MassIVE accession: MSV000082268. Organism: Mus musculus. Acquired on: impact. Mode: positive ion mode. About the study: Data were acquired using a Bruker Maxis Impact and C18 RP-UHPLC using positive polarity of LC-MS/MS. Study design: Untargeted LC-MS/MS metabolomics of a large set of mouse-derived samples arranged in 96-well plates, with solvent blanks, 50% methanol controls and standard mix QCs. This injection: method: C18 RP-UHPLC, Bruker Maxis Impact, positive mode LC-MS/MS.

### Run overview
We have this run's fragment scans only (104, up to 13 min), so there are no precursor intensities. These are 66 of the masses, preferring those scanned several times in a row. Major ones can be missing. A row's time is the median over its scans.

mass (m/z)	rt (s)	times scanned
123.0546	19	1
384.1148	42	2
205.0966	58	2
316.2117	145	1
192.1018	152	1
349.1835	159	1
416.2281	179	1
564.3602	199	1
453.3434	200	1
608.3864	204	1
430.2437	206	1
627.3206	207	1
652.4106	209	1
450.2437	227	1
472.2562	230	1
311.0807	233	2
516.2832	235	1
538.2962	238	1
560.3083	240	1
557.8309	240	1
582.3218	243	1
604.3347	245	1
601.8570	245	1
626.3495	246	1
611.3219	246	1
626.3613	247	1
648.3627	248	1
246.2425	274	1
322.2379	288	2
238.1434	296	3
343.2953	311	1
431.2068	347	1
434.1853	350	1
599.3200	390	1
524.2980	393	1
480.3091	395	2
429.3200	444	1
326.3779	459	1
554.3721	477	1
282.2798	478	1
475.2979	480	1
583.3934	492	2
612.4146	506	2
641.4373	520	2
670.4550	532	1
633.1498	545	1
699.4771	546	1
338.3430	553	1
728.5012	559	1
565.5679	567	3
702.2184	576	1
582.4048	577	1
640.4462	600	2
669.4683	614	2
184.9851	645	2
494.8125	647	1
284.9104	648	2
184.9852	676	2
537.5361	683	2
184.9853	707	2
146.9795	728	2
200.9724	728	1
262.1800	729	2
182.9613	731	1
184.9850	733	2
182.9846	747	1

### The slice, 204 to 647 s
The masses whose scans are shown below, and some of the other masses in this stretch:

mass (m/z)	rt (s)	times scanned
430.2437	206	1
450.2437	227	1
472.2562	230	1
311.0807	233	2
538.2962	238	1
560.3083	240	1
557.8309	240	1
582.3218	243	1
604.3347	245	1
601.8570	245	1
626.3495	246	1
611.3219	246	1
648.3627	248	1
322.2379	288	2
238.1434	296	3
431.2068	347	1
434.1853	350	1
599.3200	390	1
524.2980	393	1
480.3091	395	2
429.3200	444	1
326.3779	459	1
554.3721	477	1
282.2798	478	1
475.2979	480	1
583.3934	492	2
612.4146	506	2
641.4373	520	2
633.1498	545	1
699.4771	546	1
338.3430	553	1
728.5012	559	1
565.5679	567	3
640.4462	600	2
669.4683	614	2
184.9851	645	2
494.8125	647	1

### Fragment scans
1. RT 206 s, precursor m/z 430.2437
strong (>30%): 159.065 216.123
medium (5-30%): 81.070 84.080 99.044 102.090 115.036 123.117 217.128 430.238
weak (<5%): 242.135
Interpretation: [M+H]+ of C21H35NO8, probably COC(=O)CCC(=O)OCCN1C(C)(C)CC(OC(=O)CCC(=O)OC)CC1(C)C. Likely class: Carboxylic acids and derivatives.
Peak formulas, by exact mass: 430.238 C21H36NO8+ precursor; 216.123 C10H18NO4+; 159.065 C7H11O4+ (*CCOC(=O)CCC(=O)OC); 123.117 C9H15+; 102.090 C5H12NO+; 99.044 C5H7O2+; 84.080 C5H10N+ tetrahydropyridinium (piperidine type); 81.070 C6H9+
Chance of each structure for C21H35NO8 [M+H]+: COC(=O)CCC(=O)OCCN1C(C)(C)CC(OC(=O)CCC(=O)OC)CC1(C)C 0.78; none of these 0.22

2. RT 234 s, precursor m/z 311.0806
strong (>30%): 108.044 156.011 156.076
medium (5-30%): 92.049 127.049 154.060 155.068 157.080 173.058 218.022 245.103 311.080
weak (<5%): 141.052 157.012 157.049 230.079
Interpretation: [M+H]+ of C12H14N4O4S, probably Sulfadimethoxine, COc1cc(NS(=O)(=O)c2ccc(N)cc2)nc(OC)n1. Likely class: Benzene and substituted derivatives.
Peak formulas, by exact mass: 311.080 C12H15N4O4S+ precursor; 245.103 C12H13N4O2+ loss of H2O2S; 218.022 C6H8N3O4S+ (*S(=O)(=O)Nc1cc(OC)nc(OC)n1); 157.049 C7H9O4+ loss of C5H6N4S; 156.076 C6H10N3O2+ (*Nc1cc(OC)nc(OC)n1); 156.011 C6H6NO2S+ (*S(=O)(=O)c1ccc(N)cc1); 154.060 C6H8N3O2+ (*Nc1cc(OC)nc(OC)n1); 127.049 C5H7N2O2+ loss of C7H8N2O2S; 108.044 C6H6NO+; 92.049 C6H6N+ (*c1ccc(N)cc1)
Chance of each structure for C12H14N4O4S [M+H]+: Sulfadimethoxine, COc1cc(NS(=O)(=O)c2ccc(N)cc2)nc(OC)n1 0.79; sulphamoprine, COc1cc(OC)nc(NS(=O)(=O)c2ccc(N)cc2)n1 0.09; Sulfadoxine, COc1ncnc(NS(=O)(=O)c2ccc(N)cc2)c1OC 0.05; none of these 0.07

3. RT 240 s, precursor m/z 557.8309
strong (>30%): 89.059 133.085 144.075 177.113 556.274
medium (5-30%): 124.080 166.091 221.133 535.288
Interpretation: Small ions: 144.075 C5H10N3O2+, 89.059 C4H9O2+. Commonly read as 89.059 (polyethylene glycol unit), though other structures fit.

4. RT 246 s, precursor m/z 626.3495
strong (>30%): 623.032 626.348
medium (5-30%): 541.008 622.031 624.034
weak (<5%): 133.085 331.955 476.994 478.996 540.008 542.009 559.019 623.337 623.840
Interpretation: Tentative composition C32H52NO11+. This scan alone may not settle the call. Some main peaks are unassigned, so the spectrum may be mixed.

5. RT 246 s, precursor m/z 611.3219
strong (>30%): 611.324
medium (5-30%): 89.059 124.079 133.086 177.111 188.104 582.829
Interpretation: Candidate ion formulas, none certain: C35H47O9+, score 0.09. Small ions: 89.059 C4H9O2+. Commonly read as 89.059 (polyethylene glycol unit), though other structures fit.

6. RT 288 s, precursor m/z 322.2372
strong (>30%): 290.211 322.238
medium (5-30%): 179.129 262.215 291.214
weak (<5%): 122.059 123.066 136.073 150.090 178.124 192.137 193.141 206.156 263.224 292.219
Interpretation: [M+H]+ of C19H31NO3; a weak lead is methyl 12-(5-hydroxy-6-methyl-2-pyridinyl)dodecanoate, COC(=O)CCCCCCCCCCCc1ccc(O)c(C)n1 or something close to it.
Peak formulas, by exact mass: 322.238 C19H32NO3+ precursor; 290.211 C18H28NO2+ loss of CH4O; 262.215 C17H28NO+ loss of C2H4O2; 192.137 C12H18NO+ loss of C7H14O2; 179.129 C11H17NO+•; 122.059 C7H8NO+
Chance of each structure for C19H31NO3 [M+H]+: methyl 12-(5-hydroxy-6-methyl-2-pyridinyl)dodecanoate, COC(=O)CCCCCCCCCCCc1ccc(O)c(C)n1 0.27; none of these 0.73

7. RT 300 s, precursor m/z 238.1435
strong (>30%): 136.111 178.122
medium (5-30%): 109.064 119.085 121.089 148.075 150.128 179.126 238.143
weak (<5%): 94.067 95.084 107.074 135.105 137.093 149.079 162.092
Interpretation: Ion C13H20NO3+, likely [M+H]+ of C13H19NO3; structure open.
Peak formulas, by exact mass: 238.143 C13H20NO3+ precursor; 178.122 C11H16NO+ loss of C2H4O2; 150.128 C10H16N+ loss of C3H4O3; 148.075 C9H10NO+ loss of C4H10O2; 136.111 C9H14N+ loss of C4H6O3; 119.085 C9H11+ loss of C4H9NO3; 109.064 C7H9O+ loss of C6H11NO2

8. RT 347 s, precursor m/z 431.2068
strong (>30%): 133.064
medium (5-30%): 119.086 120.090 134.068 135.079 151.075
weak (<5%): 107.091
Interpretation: Ion C24H31O7+, likely [M+H]+ of C24H30O7; structure open.
Peak formulas, by exact mass: 151.075 C9H11O2+; 135.079 C9H11O+; 133.064 C9H9O+; 119.086 C9H11+

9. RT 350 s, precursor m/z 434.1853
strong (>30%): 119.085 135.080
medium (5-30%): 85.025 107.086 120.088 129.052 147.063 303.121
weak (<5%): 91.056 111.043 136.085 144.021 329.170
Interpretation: Small ions: 119.085 C9H11+, 107.086 C8H11+.

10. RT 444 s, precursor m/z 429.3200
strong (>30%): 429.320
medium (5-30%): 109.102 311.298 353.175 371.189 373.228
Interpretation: Tentative composition C24H45O6+. This scan alone may not settle the call.

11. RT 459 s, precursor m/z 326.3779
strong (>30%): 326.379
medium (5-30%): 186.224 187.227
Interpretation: Tentative composition C22H48N+.

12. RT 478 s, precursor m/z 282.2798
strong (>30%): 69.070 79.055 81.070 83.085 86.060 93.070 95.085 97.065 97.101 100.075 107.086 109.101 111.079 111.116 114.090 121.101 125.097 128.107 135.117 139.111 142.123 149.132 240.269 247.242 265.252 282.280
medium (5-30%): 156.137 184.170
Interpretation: Tentatively the lipid FA 18:1 amide (C18H35NO, [M+H]+).
Peak formulas, by exact mass: 282.280 C18H36NO+ precursor; 265.252 C18H33O+ loss of NH3; 247.242 C18H31+ loss of H2O + NH3; 240.269 C16H34N+ loss of C2H2O; 156.137 C9H18NO+ loss of C9H18; 149.132 C11H17+; 142.123 C8H16NO+ loss of C10H20; 139.111 C9H15O+ loss of C9H21N; 135.117 C10H15+; 128.107 C7H14NO+ loss of C11H22; 121.101 C9H13+; 114.090 C6H12NO+ loss of C12H24; 111.116 C8H15+ loss of C10H21NO; 111.079 C7H11O+ loss of C11H25N; 109.101 C8H13+ loss of C10H23NO; 107.086 C8H11+; 100.075 C5H10NO+ loss of C13H26; 97.101 C7H13+ loss of C11H23NO; 97.065 C6H9O+ loss of C12H27N; 95.085 C7H11+ loss of C11H25NO; 93.070 C7H9+; 86.060 C4H8NO+ loss of C14H28; 83.085 C6H11+ loss of C12H25NO; 81.070 C6H9+; 79.055 C6H7+; 69.070 C5H9+

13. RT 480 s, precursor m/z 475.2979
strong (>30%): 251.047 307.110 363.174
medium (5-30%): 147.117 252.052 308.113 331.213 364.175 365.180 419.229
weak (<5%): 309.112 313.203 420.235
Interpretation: Ion C28H44O4P+, likely [M+H]+ of C28H43O4P; structure open.

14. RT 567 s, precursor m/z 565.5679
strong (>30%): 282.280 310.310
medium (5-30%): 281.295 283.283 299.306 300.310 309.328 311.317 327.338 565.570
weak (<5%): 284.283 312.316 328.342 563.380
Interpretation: [M+H]+ of C36H72N2O2; probably N-[2-(hexadecanoylamino)ethyl]octadecanamide, CCCCCCCCCCCCCCCCCC(=O)NCCNC(=O)CCCCCCCCCCCCCCC or a near isomer. Likely class: Fatty Acyls.
Peak formulas, by exact mass: 565.570 C36H73N2O2+ precursor; 310.310 C20H40NO+; 299.306 C18H39N2O+; 282.280 C18H36NO+; 281.295 C18H37N2+

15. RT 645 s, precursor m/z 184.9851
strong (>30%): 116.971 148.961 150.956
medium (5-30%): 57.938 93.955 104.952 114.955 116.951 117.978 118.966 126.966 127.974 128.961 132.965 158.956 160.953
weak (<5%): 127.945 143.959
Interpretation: Reads as inorganic or metal-containing ion.

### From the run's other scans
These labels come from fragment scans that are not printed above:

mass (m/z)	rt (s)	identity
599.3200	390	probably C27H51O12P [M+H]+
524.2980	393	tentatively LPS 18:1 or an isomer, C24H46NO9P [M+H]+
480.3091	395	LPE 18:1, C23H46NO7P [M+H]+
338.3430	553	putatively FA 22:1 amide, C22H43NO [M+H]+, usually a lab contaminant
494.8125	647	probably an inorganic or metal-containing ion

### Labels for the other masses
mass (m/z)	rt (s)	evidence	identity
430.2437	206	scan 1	likely COC(=O)CCC(=O)OCCN1C(C)(C)CC(OC(=O)CCC(=O)OC)CC1(C)C, C21H35NO8 [M+H]+, usually a lab contaminant
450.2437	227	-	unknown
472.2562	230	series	likely a PEG-type polymer or detergent, one of a series 44.026 Da apart in neutral mass
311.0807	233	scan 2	likely Sulfadimethoxine, C12H14N4O4S [M+H]+, often an added standard
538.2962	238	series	likely a PEG-type polymer or detergent, one of a series 44.026 Da apart in neutral mass
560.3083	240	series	likely a PEG-type polymer or detergent, one of a series 44.026 Da apart in neutral mass
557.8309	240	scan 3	unknown
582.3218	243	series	likely a PEG-type polymer or detergent, one of a series 44.026 Da apart in neutral mass
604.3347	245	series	likely a PEG-type polymer or detergent, one of a series 44.026 Da apart in neutral mass
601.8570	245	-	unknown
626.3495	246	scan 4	tentatively C32H52NO11+ (the spectrum may be mixed), in a PEG-type series, so probably a contaminant
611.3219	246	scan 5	unknown
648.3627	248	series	likely a PEG-type polymer or detergent, one of a series 44.026 Da apart in neutral mass
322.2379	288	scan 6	tentatively methyl 12-(5-hydroxy-6-methyl-2-pyridinyl)dodecanoate or an isomer, C19H31NO3 [M+H]+
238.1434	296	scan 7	probably C13H19NO3 [M+H]+
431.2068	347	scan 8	probably C24H30O7 [M+H]+
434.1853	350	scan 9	unknown
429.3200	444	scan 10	tentatively C24H45O6+
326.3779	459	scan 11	tentatively C22H48N+
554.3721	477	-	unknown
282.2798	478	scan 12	tentatively FA 18:1 amide, C18H35NO [M+H]+, usually a lab contaminant
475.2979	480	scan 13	probably C28H43O4P [M+H]+
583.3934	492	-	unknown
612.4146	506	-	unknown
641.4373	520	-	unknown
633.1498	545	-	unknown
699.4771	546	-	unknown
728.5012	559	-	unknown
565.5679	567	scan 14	likely N-[2-(hexadecanoylamino)ethyl]octadecanamide or an isomer, C36H72N2O2 [M+H]+, usually a lab contaminant
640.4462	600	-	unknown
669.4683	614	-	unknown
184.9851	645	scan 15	probably an inorganic or metal-containing ion